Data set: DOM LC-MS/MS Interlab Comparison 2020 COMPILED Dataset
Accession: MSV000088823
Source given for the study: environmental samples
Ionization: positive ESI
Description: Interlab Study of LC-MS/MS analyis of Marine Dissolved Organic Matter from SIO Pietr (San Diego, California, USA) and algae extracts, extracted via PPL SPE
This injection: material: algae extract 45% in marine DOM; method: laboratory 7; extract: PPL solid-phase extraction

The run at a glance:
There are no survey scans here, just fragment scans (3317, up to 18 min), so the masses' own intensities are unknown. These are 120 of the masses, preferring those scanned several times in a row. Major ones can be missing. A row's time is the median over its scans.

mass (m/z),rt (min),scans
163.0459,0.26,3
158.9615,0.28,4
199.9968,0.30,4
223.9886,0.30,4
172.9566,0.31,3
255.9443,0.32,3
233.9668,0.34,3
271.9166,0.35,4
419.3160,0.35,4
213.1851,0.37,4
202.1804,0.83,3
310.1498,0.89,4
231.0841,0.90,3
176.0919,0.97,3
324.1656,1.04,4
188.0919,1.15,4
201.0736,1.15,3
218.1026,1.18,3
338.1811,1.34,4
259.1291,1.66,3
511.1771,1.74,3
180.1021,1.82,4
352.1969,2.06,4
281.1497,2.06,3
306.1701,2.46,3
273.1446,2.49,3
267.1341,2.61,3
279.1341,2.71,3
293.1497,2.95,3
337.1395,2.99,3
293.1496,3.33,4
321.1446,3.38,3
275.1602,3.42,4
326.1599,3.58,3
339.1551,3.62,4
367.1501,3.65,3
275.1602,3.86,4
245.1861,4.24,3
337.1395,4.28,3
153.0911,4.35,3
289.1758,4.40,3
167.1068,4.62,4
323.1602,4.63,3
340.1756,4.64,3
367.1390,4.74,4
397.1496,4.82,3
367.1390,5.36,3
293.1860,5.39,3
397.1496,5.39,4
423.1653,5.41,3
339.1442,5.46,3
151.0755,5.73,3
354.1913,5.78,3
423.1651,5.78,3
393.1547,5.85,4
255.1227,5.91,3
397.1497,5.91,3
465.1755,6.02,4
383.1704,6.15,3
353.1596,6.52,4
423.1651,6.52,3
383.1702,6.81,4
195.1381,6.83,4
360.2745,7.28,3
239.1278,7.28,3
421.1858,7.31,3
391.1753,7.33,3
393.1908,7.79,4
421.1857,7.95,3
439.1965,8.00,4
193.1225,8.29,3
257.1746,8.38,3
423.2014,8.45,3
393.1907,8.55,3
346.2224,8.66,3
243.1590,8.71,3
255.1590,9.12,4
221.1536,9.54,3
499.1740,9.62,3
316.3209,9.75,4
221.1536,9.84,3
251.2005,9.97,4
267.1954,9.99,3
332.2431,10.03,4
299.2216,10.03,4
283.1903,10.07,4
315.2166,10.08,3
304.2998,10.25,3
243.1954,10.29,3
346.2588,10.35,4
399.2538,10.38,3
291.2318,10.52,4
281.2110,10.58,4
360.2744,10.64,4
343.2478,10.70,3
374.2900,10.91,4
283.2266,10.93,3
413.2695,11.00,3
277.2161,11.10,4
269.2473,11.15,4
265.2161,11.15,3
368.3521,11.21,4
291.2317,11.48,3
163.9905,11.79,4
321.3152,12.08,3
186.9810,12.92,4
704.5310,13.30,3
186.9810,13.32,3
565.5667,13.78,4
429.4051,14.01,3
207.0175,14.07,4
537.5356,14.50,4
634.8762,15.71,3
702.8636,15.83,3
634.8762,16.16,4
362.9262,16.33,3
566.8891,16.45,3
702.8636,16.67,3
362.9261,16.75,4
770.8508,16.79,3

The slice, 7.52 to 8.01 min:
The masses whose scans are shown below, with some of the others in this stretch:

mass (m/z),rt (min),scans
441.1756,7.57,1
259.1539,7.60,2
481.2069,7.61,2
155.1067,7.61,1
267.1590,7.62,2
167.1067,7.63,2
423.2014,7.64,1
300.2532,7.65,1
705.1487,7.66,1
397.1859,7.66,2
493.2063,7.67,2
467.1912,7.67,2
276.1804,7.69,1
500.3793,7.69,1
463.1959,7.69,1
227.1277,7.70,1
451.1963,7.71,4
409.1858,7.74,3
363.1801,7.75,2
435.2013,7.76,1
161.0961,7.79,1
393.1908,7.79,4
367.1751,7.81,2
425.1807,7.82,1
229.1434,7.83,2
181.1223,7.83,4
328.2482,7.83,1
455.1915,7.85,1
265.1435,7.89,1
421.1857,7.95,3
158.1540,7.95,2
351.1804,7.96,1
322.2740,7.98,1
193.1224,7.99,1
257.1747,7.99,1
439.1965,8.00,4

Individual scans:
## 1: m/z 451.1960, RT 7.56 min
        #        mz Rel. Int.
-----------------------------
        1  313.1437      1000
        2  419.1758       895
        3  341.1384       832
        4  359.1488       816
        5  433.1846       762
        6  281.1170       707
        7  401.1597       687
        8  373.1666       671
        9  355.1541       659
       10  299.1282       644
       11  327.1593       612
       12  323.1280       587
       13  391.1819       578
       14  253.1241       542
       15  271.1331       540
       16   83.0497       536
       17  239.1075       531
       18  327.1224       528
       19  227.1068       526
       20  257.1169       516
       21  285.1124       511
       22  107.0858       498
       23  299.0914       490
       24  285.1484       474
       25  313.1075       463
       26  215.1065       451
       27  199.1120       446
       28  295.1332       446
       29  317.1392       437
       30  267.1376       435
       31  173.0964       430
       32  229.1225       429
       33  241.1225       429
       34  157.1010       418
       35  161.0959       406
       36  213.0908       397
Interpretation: Ion C23H31O9+, likely [M+H]+ of C23H30O9; structure open. Estimated probability 0.84.
Structure candidates for C23H30O9 [M+H]+, most likely first:
- COC(=O)CC(C(=O)OC)C1(C)CCC2C(=O)OC(c3ccoc3)CC2(C)C1C(=O)OC, p=0.19
- something else, p=0.81
Assigned peaks:
- 83.0497 C5H7O+
- 107.0858 C8H11+
- 157.1010 C12H13+
- 161.0959 C11H13O+
- 173.0964 C12H13O+
- 199.1120 C14H15O+
- 213.0908 C14H13O2+
- 215.1065 C14H15O2+
- 227.1068 C15H15O2+
- 229.1225 C15H17O2+
- 239.1075 C16H15O2+
- 241.1225 C16H17O2+
- 271.1331 C17H19O3+ loss of C6H12O6
- 285.1124 C17H17O4+ loss of C6H14O5
- 285.1484 C18H21O3+ loss of C5H10O6
- 299.1282 C18H19O4+ loss of C5H12O5
- 313.1437 C19H21O4+ loss of C4H10O5
- 317.1392 C18H21O5+ loss of C5H10O4
- 323.1280 C20H19O4+
- 327.1593 C20H23O4+ loss of C3H8O5
- 341.1384 C20H21O5+
- 355.1541 C21H23O5+
- 373.1666 C21H25O6+ loss of C2H6O3
- 401.1597 C22H25O7+

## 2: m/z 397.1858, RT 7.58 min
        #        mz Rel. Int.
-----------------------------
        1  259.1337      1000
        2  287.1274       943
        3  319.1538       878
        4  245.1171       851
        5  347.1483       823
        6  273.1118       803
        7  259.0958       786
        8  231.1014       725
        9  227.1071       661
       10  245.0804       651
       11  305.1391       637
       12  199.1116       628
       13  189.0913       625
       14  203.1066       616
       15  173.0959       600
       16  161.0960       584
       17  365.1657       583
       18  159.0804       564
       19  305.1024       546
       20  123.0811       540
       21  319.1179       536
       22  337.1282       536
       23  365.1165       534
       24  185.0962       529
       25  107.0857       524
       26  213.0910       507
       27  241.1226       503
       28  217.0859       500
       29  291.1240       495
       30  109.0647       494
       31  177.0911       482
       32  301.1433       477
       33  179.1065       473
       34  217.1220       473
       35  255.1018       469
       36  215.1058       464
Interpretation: Ion C20H29O8+, likely [M+H]+ of C20H28O8; structure open. Estimated probability 0.92.
Assigned peaks:
- 107.0857 C8H11+
- 109.0647 C7H9O+
- 123.0811 C8H11O+
- 159.0804 C11H11O+
- 161.0960 C11H13O+
- 173.0959 C12H13O+
- 177.0911 C11H13O2+
- 179.1065 C11H15O2+
- 185.0962 C13H13O+
- 189.0913 C12H13O2+
- 199.1116 C14H15O+ loss of C6H14O7
- 203.1066 C13H15O2+ loss of C7H14O6
- 213.0910 C14H13O2+
- 217.0859 C13H13O3+ loss of C7H16O5
- 217.1220 C14H17O2+ loss of C6H12O6
- 231.1014 C14H15O3+ loss of C6H14O5
- 245.1171 C15H17O3+ loss of C5H12O5
- 259.1337 C16H19O3+ loss of C4H10O5
- 291.1240 C16H19O5+ loss of C4H10O3
- 301.1433 C18H21O4+
- 305.1391 C17H21O5+ loss of C3H8O3
- 319.1179 C17H19O6+
- 337.1282 C17H21O7+ loss of C3H8O

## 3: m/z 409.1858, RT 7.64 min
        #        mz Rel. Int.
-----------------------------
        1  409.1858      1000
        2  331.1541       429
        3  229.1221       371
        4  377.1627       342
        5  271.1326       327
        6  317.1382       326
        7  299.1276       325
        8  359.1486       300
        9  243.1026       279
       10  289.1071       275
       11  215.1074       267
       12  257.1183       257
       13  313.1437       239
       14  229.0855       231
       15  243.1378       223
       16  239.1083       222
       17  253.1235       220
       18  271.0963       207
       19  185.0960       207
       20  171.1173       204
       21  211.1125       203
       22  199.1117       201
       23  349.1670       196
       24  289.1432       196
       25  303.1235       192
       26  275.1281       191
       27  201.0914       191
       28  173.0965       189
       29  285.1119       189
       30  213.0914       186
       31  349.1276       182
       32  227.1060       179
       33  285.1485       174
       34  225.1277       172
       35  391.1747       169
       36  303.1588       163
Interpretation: Ion C21H29O8+, likely [M+H]+ of C21H28O8; structure open. Estimated probability 0.96.
Assigned peaks:
- 171.1173 C13H15+
- 173.0965 C12H13O+
- 185.0960 C13H13O+
- 199.1117 C14H15O+
- 201.0914 C13H13O2+
- 211.1125 C15H15O+ loss of C6H14O7
- 213.0914 C14H13O2+ loss of C7H16O6
- 215.1074 C14H15O2+ loss of C7H14O6
- 225.1277 C16H17O+ loss of C5H12O7
- 229.1221 C15H17O2+ loss of C6H12O6
- 243.1026 C15H15O3+ loss of C6H14O5
- 243.1378 C16H19O2+ loss of C5H10O6
- 257.1183 C16H17O3+ loss of C5H12O5
- 271.1326 C17H19O3+ loss of C4H10O5
- 275.1281 C16H19O4+ loss of C5H10O4
- 285.1485 C18H21O3+ loss of C3H8O5
- 289.1071 C16H17O5+ loss of C5H12O3
- 303.1235 C17H19O5+ loss of C4H10O3
- 313.1437 C19H21O4+
- 317.1382 C18H21O5+ loss of C3H8O3
- 331.1541 C19H23O5+ loss of C2H6O3
- 409.1858 C21H29O8+ (precursor)

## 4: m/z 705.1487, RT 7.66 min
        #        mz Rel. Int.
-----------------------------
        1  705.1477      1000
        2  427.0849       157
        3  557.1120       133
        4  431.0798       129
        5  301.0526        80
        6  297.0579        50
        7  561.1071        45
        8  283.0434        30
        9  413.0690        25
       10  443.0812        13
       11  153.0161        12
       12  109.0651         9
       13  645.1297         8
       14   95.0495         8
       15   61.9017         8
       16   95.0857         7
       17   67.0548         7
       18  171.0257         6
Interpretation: Ion formula probably C26H34NaO21+. Estimated probability 0.66.
Assigned peaks:
- 67.0548 C5H7+
- 95.0495 C6H7O+
- 95.0857 C7H11+
- 109.0651 C7H9O+
- 153.0161 C5H6NaO4+
- 283.0434 C10H12NaO8+
- 297.0579 C11H14NaO8+
- 413.0690 C15H18NaO12+
- 427.0849 C16H20NaO12+
- 431.0798 C15H20NaO13+
- 443.0812 C16H20NaO13+
- 557.1120 C21H26NaO16+ loss of C5H8O5
- 561.1071 C20H26NaO17+ loss of C6H8O4
- 645.1297 C24H30NaO19+ loss of C2H4O2
- 705.1477 C26H34NaO21+ (precursor)

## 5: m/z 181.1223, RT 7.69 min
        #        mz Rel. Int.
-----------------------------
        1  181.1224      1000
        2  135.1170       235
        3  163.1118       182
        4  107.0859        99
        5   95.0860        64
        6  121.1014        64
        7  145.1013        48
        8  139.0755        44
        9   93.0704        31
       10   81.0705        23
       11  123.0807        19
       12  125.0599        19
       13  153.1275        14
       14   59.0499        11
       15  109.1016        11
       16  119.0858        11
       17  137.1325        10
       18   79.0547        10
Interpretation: [M+H]+, C11H16O2, C1CCC(C)(C)C2=CC(=O)OC12C, Dihydroactinidiolide [level 2].
Assigned peaks:
- 59.0499 C3H7O+ loss of C8H10O
- 81.0705 C6H9+ loss of C5H8O2
- 93.0704 C7H9+ loss of C4H8O2
- 95.0860 C7H11+ loss of C4H6O2
- 107.0859 C8H11+ loss of C3H6O2
- 109.1016 C8H13+ loss of C3H4O2
- 119.0858 C9H11+ loss of C2H6O2
- 121.1014 C9H13+ loss of C2H4O2
- 123.0807 C8H11O+ loss of C3H6O
- 125.0599 C7H9O2+ loss of C4H8
- 135.1170 C10H15+ loss of CH2O2
- 137.1325 C10H17+ loss of CO2
- 139.0755 C8H11O2+ loss of C3H6
- 145.1013 C11H13+ loss of 2 H2O
- 153.1275 C10H17O+ loss of CO
- 163.1118 C11H15O+ loss of H2O
- 181.1224 C11H17O2+ (precursor)

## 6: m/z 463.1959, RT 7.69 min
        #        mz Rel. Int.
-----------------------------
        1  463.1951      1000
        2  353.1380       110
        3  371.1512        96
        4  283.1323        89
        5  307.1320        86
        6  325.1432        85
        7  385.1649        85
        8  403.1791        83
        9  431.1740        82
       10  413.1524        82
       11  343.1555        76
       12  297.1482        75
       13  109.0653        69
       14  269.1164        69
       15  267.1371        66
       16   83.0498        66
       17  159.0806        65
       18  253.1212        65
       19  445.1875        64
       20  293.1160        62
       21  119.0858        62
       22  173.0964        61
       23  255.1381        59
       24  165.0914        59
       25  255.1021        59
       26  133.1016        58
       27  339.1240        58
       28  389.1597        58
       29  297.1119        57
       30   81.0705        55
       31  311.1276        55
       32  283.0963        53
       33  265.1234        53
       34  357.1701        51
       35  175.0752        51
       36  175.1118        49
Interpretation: Ion C24H31O9+, likely [M+H]+ of C24H30O9; structure open. Estimated probability 0.71.
Structure candidates for C24H30O9 [M+H]+, most likely first:
- COC(=O)C1CC(OC(C)=O)C(=O)C2C1(C)CCC1C(=O)OC(C(O)c3ccco3)CC12C, p=0.20
- COC(=O)C1CC(OC(C)=O)C(=O)C2C1(C)CCC1C(=O)OC(c3ccoc3CO)CC12C, p=0.13
- something else, p=0.67
Assigned peaks:
- 81.0705 C6H9+
- 83.0498 C5H7O+
- 109.0653 C7H9O+
- 119.0858 C9H11+
- 133.1016 C10H13+
- 159.0806 C11H11O+
- 165.0914 C10H13O2+
- 173.0964 C12H13O+
- 175.0752 C11H11O2+
- 175.1118 C12H15O+
- 255.1021 C16H15O3+
- 255.1381 C17H19O2+
- 265.1234 C18H17O2+ loss of C6H14O7
- 283.0963 C17H15O4+ loss of C7H16O5
- 343.1555 C20H23O5+ loss of C4H8O4
- 357.1701 C21H25O5+ loss of C3H6O4
- 385.1649 C22H25O6+ loss of C2H6O3
- 389.1597 C21H25O7+ loss of C3H6O2
- 445.1875 C24H29O8+ loss of H2O
- 463.1951 C24H31O9+ (precursor)

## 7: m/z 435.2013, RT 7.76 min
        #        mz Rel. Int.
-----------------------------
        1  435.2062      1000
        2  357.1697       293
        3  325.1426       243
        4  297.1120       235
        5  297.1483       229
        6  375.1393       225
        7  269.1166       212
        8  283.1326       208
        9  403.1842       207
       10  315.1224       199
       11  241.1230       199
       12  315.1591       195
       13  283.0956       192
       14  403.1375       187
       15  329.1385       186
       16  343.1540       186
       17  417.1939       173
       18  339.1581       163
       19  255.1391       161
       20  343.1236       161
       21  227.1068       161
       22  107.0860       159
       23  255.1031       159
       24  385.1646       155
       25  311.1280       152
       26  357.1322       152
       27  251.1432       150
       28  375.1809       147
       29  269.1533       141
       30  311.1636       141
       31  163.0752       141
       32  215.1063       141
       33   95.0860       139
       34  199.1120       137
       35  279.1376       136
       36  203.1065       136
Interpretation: The ion is C23H31O8+. Estimated probability 0.95.
Assigned peaks:
- 95.0860 C7H11+
- 107.0860 C8H11+
- 163.0752 C10H11O2+
- 199.1120 C14H15O+
- 203.1065 C13H15O2+
- 215.1063 C14H15O2+
- 227.1068 C15H15O2+
- 241.1230 C16H17O2+ loss of C7H14O6
- 251.1432 C18H19O+ loss of C5H12O7
- 255.1031 C16H15O3+ loss of C7H16O5
- 255.1391 C17H19O2+ loss of C6H12O6
- 315.1591 C19H23O4+ loss of C4H8O4
- 329.1385 C19H21O5+ loss of C4H10O3
- 343.1540 C20H23O5+ loss of C3H8O3
- 357.1697 C21H25O5+ loss of C2H6O3
- 375.1809 C21H27O6+ loss of C2H4O2
- 385.1646 C22H25O6+
- 435.2062 C23H31O8+ (precursor)

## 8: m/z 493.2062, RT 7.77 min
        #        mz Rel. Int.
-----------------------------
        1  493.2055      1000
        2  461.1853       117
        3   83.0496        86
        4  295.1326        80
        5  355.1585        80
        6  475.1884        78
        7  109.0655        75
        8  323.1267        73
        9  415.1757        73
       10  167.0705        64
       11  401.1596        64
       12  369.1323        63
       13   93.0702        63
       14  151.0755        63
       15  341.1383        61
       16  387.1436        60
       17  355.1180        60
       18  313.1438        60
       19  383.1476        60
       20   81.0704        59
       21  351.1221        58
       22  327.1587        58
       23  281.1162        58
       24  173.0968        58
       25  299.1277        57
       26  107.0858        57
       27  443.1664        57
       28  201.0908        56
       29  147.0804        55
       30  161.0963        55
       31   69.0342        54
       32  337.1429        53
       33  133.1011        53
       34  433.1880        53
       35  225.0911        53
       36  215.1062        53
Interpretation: Ion C25H33O10+, likely [M+H]+ of C25H32O10; structure open. A better scan would help confirm this. Estimated probability 0.75.
Assigned peaks:
- 69.0342 C4H5O+
- 81.0704 C6H9+
- 83.0496 C5H7O+
- 93.0702 C7H9+
- 107.0858 C8H11+
- 109.0655 C7H9O+
- 133.1011 C10H13+
- 147.0804 C10H11O+
- 151.0755 C9H11O2+
- 161.0963 C11H13O+
- 167.0705 C9H11O3+
- 173.0968 C12H13O+
- 201.0908 C13H13O2+
- 225.0911 C15H13O2+
- 299.1277 C18H19O4+ loss of C7H14O6
- 313.1438 C19H21O4+ loss of C6H12O6
- 341.1383 C20H21O5+ loss of C5H12O5
- 401.1596 C22H25O7+ loss of C3H8O3
- 415.1757 C23H27O7+ loss of C2H6O3
- 433.1880 C23H29O8+ loss of C2H4O2
- 493.2055 C25H33O10+ (precursor)

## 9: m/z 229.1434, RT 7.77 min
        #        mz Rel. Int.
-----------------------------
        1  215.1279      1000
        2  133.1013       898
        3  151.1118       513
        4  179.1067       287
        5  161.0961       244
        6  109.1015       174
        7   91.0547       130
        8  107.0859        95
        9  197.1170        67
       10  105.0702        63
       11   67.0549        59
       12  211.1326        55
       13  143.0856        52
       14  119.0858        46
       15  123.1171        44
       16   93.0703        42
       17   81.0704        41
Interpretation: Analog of 10-Methoxy-10-oxodecanoic acid (COC(=O)CCCCCCCCC(=O)O); mass difference +12.0000, +C. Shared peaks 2, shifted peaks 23. Likely C12H20O4, observed as [M+H]+. Treat the relationship as a lead only.
Assigned peaks:
- 67.0549 C5H7+ loss of C7H14O4
- 81.0704 C6H9+ loss of C6H12O4
- 91.0547 C7H7+
- 93.0703 C7H9+ loss of C5H12O4
- 105.0702 C8H9+
- 107.0859 C8H11+ loss of C4H10O4
- 109.1015 C8H13+ loss of C4H8O4
- 119.0858 C9H11+
- 123.1171 C9H15+ loss of C3H6O4
- 133.1013 C10H13+
- 143.0856 C11H11+
- 151.1118 C10H15O+ loss of C2H6O3
- 161.0961 C11H13O+
- 179.1067 C11H15O2+
- 197.1170 C11H17O3+ loss of CH4O
- 215.1279 C11H19O4+ loss of CH2

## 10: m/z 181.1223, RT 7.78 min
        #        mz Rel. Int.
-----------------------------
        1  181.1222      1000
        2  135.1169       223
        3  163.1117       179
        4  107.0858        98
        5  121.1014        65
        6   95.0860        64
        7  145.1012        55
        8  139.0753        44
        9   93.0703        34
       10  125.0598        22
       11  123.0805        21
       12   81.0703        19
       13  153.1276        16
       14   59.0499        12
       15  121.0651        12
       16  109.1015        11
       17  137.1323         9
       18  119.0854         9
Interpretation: [M+H]+ of Dihydroactinidiolide (C11H16O2); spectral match. CC1(C)CCCC2(C)OC(=O)C=C12.
Assigned peaks:
- 59.0499 C3H7O+ loss of C8H10O
- 81.0703 C6H9+ loss of C5H8O2
- 93.0703 C7H9+ loss of C4H8O2
- 95.0860 C7H11+ loss of C4H6O2
- 107.0858 C8H11+ loss of C3H6O2
- 109.1015 C8H13+ loss of C3H4O2
- 119.0854 C9H11+ loss of C2H6O2
- 121.0651 C8H9O+ loss of C3H8O
- 121.1014 C9H13+ loss of C2H4O2
- 123.0805 C8H11O+ loss of C3H6O
- 125.0598 C7H9O2+ loss of C4H8
- 135.1169 C10H15+ loss of CH2O2
- 137.1323 C10H17+ loss of CO2
- 139.0753 C8H11O2+ loss of C3H6
- 145.1012 C11H13+ loss of 2 H2O
- 153.1276 C10H17O+ loss of CO
- 163.1117 C11H15O+ loss of H2O
- 181.1222 C11H17O2+ (precursor)

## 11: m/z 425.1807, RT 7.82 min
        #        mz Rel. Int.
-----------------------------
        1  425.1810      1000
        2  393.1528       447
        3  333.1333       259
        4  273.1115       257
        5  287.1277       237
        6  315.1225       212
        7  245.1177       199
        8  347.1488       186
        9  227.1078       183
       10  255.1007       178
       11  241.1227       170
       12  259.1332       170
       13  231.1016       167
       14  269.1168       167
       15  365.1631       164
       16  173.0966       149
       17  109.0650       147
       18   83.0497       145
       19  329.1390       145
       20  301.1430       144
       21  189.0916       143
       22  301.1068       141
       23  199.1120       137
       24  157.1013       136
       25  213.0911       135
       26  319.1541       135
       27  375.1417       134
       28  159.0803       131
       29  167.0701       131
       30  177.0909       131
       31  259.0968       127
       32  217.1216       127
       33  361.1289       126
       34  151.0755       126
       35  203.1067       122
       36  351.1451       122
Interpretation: Ion C21H29O9+, likely [M+H]+ of C21H28O9; structure open. Estimated probability 0.88.
Structure candidates for C21H28O9 [M+H]+, most likely first:
- COC(=O)CC1(C)C(C(C)=O)CC2OC(=O)CC3C4(C(=O)OC)OCC23C1CC4O (in silico), p=0.06
- COC(=O)C1CC2(C)C(CCC3(C)C(C(=O)OC)CC(OC(C)=O)C(=O)C32)C(=O)O1, p=0.04
- something else, p=0.90
Assigned peaks:
- 83.0497 C5H7O+
- 109.0650 C7H9O+
- 151.0755 C9H11O2+
- 157.1013 C12H13+
- 159.0803 C11H11O+
- 167.0701 C9H11O3+
- 173.0966 C12H13O+
- 177.0909 C11H13O2+
- 189.0916 C12H13O2+
- 199.1120 C14H15O+
- 203.1067 C13H15O2+
- 213.0911 C14H13O2+
- 227.1078 C15H15O2+ loss of C6H14O7
- 231.1016 C14H15O3+ loss of C7H14O6
- 241.1227 C16H17O2+ loss of C5H12O7
- 245.1177 C15H17O3+ loss of C6H12O6
- 259.0968 C15H15O4+ loss of C6H14O5
- 259.1332 C16H19O3+ loss of C5H10O6
- 287.1277 C17H19O4+ loss of C4H10O5
- 319.1541 C18H23O5+ loss of C3H6O4
- 329.1390 C19H21O5+
- 333.1333 C18H21O6+ loss of C3H8O3
- 351.1451 C18H23O7+ loss of C3H6O2
- 361.1289 C19H21O7+
- 425.1810 C21H29O9+ (precursor)

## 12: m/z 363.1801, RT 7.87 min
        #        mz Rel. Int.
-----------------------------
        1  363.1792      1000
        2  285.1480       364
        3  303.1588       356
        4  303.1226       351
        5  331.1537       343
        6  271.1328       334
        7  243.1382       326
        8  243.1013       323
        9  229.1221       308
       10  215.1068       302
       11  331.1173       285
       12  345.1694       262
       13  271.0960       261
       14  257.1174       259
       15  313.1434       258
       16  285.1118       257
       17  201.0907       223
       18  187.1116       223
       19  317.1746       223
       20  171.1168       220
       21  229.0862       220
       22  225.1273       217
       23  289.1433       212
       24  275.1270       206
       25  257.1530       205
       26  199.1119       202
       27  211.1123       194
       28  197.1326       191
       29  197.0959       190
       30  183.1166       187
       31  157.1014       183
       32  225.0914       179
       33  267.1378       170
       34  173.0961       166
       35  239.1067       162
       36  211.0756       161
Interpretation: Ion C20H27O6+, likely [M+H]+ of C20H26O6; structure open. Estimated probability 0.89.
Assigned peaks:
- 157.1014 C12H13+
- 171.1168 C13H15+ loss of C7H12O6
- 173.0961 C12H13O+ loss of C8H14O5
- 183.1166 C14H15+ loss of C6H12O6
- 187.1116 C13H15O+ loss of C7H12O5
- 197.0959 C14H13O+ loss of C6H14O5
- 197.1326 C15H17+ loss of C5H10O6
- 199.1119 C14H15O+ loss of C6H12O5
- 201.0907 C13H13O2+ loss of C7H14O4
- 211.1123 C15H15O+ loss of C5H12O5
- 215.1068 C14H15O2+ loss of C6H12O4
- 225.1273 C16H17O+ loss of C4H10O5
- 229.0862 C14H13O3+ loss of C6H14O3
- 229.1221 C15H17O2+ loss of C5H10O4
- 243.1013 C15H15O3+ loss of C5H12O3
- 243.1382 C16H19O2+ loss of C4H8O4
- 257.1174 C16H17O3+ loss of C4H10O3
- 267.1378 C18H19O2+
- 271.1328 C17H19O3+ loss of C3H8O3
- 289.1433 C17H21O4+ loss of C3H6O2
- 303.1226 C17H19O5+ loss of C3H8O
- 313.1434 C19H21O4+
- 363.1792 C20H27O6+ (precursor)

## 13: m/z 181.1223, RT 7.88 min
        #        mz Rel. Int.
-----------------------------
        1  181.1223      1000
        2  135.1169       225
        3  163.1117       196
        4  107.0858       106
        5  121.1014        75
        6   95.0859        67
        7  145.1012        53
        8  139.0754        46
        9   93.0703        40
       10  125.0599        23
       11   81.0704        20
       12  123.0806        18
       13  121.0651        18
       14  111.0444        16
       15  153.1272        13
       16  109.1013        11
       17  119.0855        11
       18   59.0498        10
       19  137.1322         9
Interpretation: Neutral formula C11H16O2 ([M+H]+); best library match Dihydroactinidiolide, SMILES CC1(C)CCCC2(C)OC(=O)C=C12.
Assigned peaks:
- 59.0498 C3H7O+ loss of C8H10O
- 81.0704 C6H9+ loss of C5H8O2
- 93.0703 C7H9+ loss of C4H8O2
- 95.0859 C7H11+ loss of C4H6O2
- 107.0858 C8H11+ loss of C3H6O2
- 109.1013 C8H13+ loss of C3H4O2
- 111.0444 C6H7O2+ loss of C5H10
- 119.0855 C9H11+ loss of C2H6O2
- 121.0651 C8H9O+ loss of C3H8O
- 121.1014 C9H13+ loss of C2H4O2
- 123.0806 C8H11O+ loss of C3H6O
- 125.0599 C7H9O2+ loss of C4H8
- 135.1169 C10H15+ loss of CH2O2
- 137.1322 C10H17+ loss of CO2
- 139.0754 C8H11O2+ loss of C3H6
- 145.1012 C11H13+ loss of 2 H2O
- 153.1272 C10H17O+ loss of CO
- 163.1117 C11H15O+ loss of H2O
- 181.1223 C11H17O2+ (precursor)

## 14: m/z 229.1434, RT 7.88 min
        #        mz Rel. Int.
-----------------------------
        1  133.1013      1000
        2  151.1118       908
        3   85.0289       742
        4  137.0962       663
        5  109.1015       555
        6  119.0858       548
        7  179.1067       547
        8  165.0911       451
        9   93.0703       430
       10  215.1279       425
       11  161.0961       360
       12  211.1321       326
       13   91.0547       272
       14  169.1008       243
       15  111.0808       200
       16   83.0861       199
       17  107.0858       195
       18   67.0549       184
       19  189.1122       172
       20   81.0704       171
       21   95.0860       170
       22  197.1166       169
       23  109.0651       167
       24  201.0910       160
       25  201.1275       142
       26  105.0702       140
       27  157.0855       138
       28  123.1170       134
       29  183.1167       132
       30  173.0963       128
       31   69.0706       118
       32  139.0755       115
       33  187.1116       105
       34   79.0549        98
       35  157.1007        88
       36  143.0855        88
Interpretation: The ion is C12H21O4+. Estimated probability 1.00.
Assigned peaks:
- 67.0549 C5H7+ loss of C7H14O4
- 69.0706 C5H9+ loss of C7H12O4
- 79.0549 C6H7+ loss of C6H14O4
- 81.0704 C6H9+ loss of C6H12O4
- 83.0861 C6H11+ loss of C6H10O4
- 85.0289 C4H5O2+ loss of C8H16O2
- 91.0547 C7H7+
- 93.0703 C7H9+ loss of C5H12O4
- 95.0860 C7H11+ loss of C5H10O4
- 105.0702 C8H9+
- 107.0858 C8H11+ loss of C4H10O4
- 109.0651 C7H9O+ loss of C5H12O3
- 109.1015 C8H13+ loss of C4H8O4
- 111.0808 C7H11O+ loss of C5H10O3
- 119.0858 C9H11+
- 123.1170 C9H15+ loss of C3H6O4
- 133.1013 C10H13+
- 137.0962 C9H13O+ loss of C3H8O3
- 139.0755 C8H11O2+ loss of C4H10O2
- 143.0855 C11H11+
- 151.1118 C10H15O+ loss of C2H6O3
- 157.0855 C8H13O3+ loss of C4H8O
- 157.1007 C12H13+
- 161.0961 C11H13O+
- 165.0911 C10H13O2+
- 179.1067 C11H15O2+
- 189.1122 C9H17O4+ loss of C3H4
- 215.1279 C11H19O4+ loss of CH2

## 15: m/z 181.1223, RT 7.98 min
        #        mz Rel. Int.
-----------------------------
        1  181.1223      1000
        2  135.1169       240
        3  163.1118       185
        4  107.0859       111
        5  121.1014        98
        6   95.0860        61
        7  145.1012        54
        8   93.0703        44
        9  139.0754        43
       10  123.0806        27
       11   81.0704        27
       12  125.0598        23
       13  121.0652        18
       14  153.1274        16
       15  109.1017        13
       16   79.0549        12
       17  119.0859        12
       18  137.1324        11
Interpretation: Putatively Dihydroactinidiolide (C11H16O2, [M+H]+): CC1(C)CCCC2(C)OC(=O)C=C12. Belongs to Organoheterocyclic compounds > Benzofurans.
Assigned peaks:
- 79.0549 C6H7+ loss of C5H10O2
- 81.0704 C6H9+ loss of C5H8O2
- 93.0703 C7H9+ loss of C4H8O2
- 95.0860 C7H11+ loss of C4H6O2
- 107.0859 C8H11+ loss of C3H6O2
- 109.1017 C8H13+ loss of C3H4O2
- 119.0859 C9H11+ loss of C2H6O2
- 121.0652 C8H9O+ loss of C3H8O
- 121.1014 C9H13+ loss of C2H4O2
- 123.0806 C8H11O+ loss of C3H6O
- 125.0598 C7H9O2+ loss of C4H8
- 135.1169 C10H15+ loss of CH2O2
- 137.1324 C10H17+ loss of CO2
- 139.0754 C8H11O2+ loss of C3H6
- 145.1012 C11H13+ loss of 2 H2O
- 153.1274 C10H17O+ loss of CO
- 163.1118 C11H15O+ loss of H2O
- 181.1223 C11H17O2+ (precursor)

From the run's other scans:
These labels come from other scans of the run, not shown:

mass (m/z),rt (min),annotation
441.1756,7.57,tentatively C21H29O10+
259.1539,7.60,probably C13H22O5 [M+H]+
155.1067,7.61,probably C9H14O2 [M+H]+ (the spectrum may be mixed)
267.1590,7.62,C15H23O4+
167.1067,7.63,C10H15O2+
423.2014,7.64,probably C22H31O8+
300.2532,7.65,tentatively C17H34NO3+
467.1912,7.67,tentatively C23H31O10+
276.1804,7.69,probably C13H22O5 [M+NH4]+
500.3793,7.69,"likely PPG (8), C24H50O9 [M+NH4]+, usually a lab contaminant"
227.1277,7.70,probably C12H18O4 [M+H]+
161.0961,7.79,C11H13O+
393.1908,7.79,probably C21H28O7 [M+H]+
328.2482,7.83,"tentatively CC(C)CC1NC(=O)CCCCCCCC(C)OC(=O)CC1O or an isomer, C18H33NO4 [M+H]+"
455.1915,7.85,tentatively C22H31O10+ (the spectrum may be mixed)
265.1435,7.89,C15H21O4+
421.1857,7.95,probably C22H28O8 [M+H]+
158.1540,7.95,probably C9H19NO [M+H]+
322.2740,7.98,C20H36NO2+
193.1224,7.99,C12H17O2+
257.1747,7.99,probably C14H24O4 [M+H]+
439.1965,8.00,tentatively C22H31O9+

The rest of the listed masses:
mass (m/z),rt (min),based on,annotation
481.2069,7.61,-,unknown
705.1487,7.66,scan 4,tentatively C26H34NaO21+
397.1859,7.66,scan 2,probably C20H28O8 [M+H]+
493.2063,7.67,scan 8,probably C25H32O10 [M+H]+
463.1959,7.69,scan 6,probably C24H30O9 [M+H]+
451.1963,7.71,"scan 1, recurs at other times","probably C23H30O9 [M+H]+ (perhaps background, or a peak's tail)"
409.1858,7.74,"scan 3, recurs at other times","probably C21H28O8 [M+H]+ (perhaps background, or a peak's tail)"
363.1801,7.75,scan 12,probably C20H26O6 [M+H]+
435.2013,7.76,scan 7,C23H31O8+
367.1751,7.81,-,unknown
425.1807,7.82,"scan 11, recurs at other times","probably C21H28O9 [M+H]+ (perhaps background, or a peak's tail)"
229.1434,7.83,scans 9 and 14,probably C12H20O4 [M+H]+
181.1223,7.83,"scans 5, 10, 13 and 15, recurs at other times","putatively Dihydroactinidiolide, C11H16O2 [M+H]+ (perhaps background, or a peak's tail)"
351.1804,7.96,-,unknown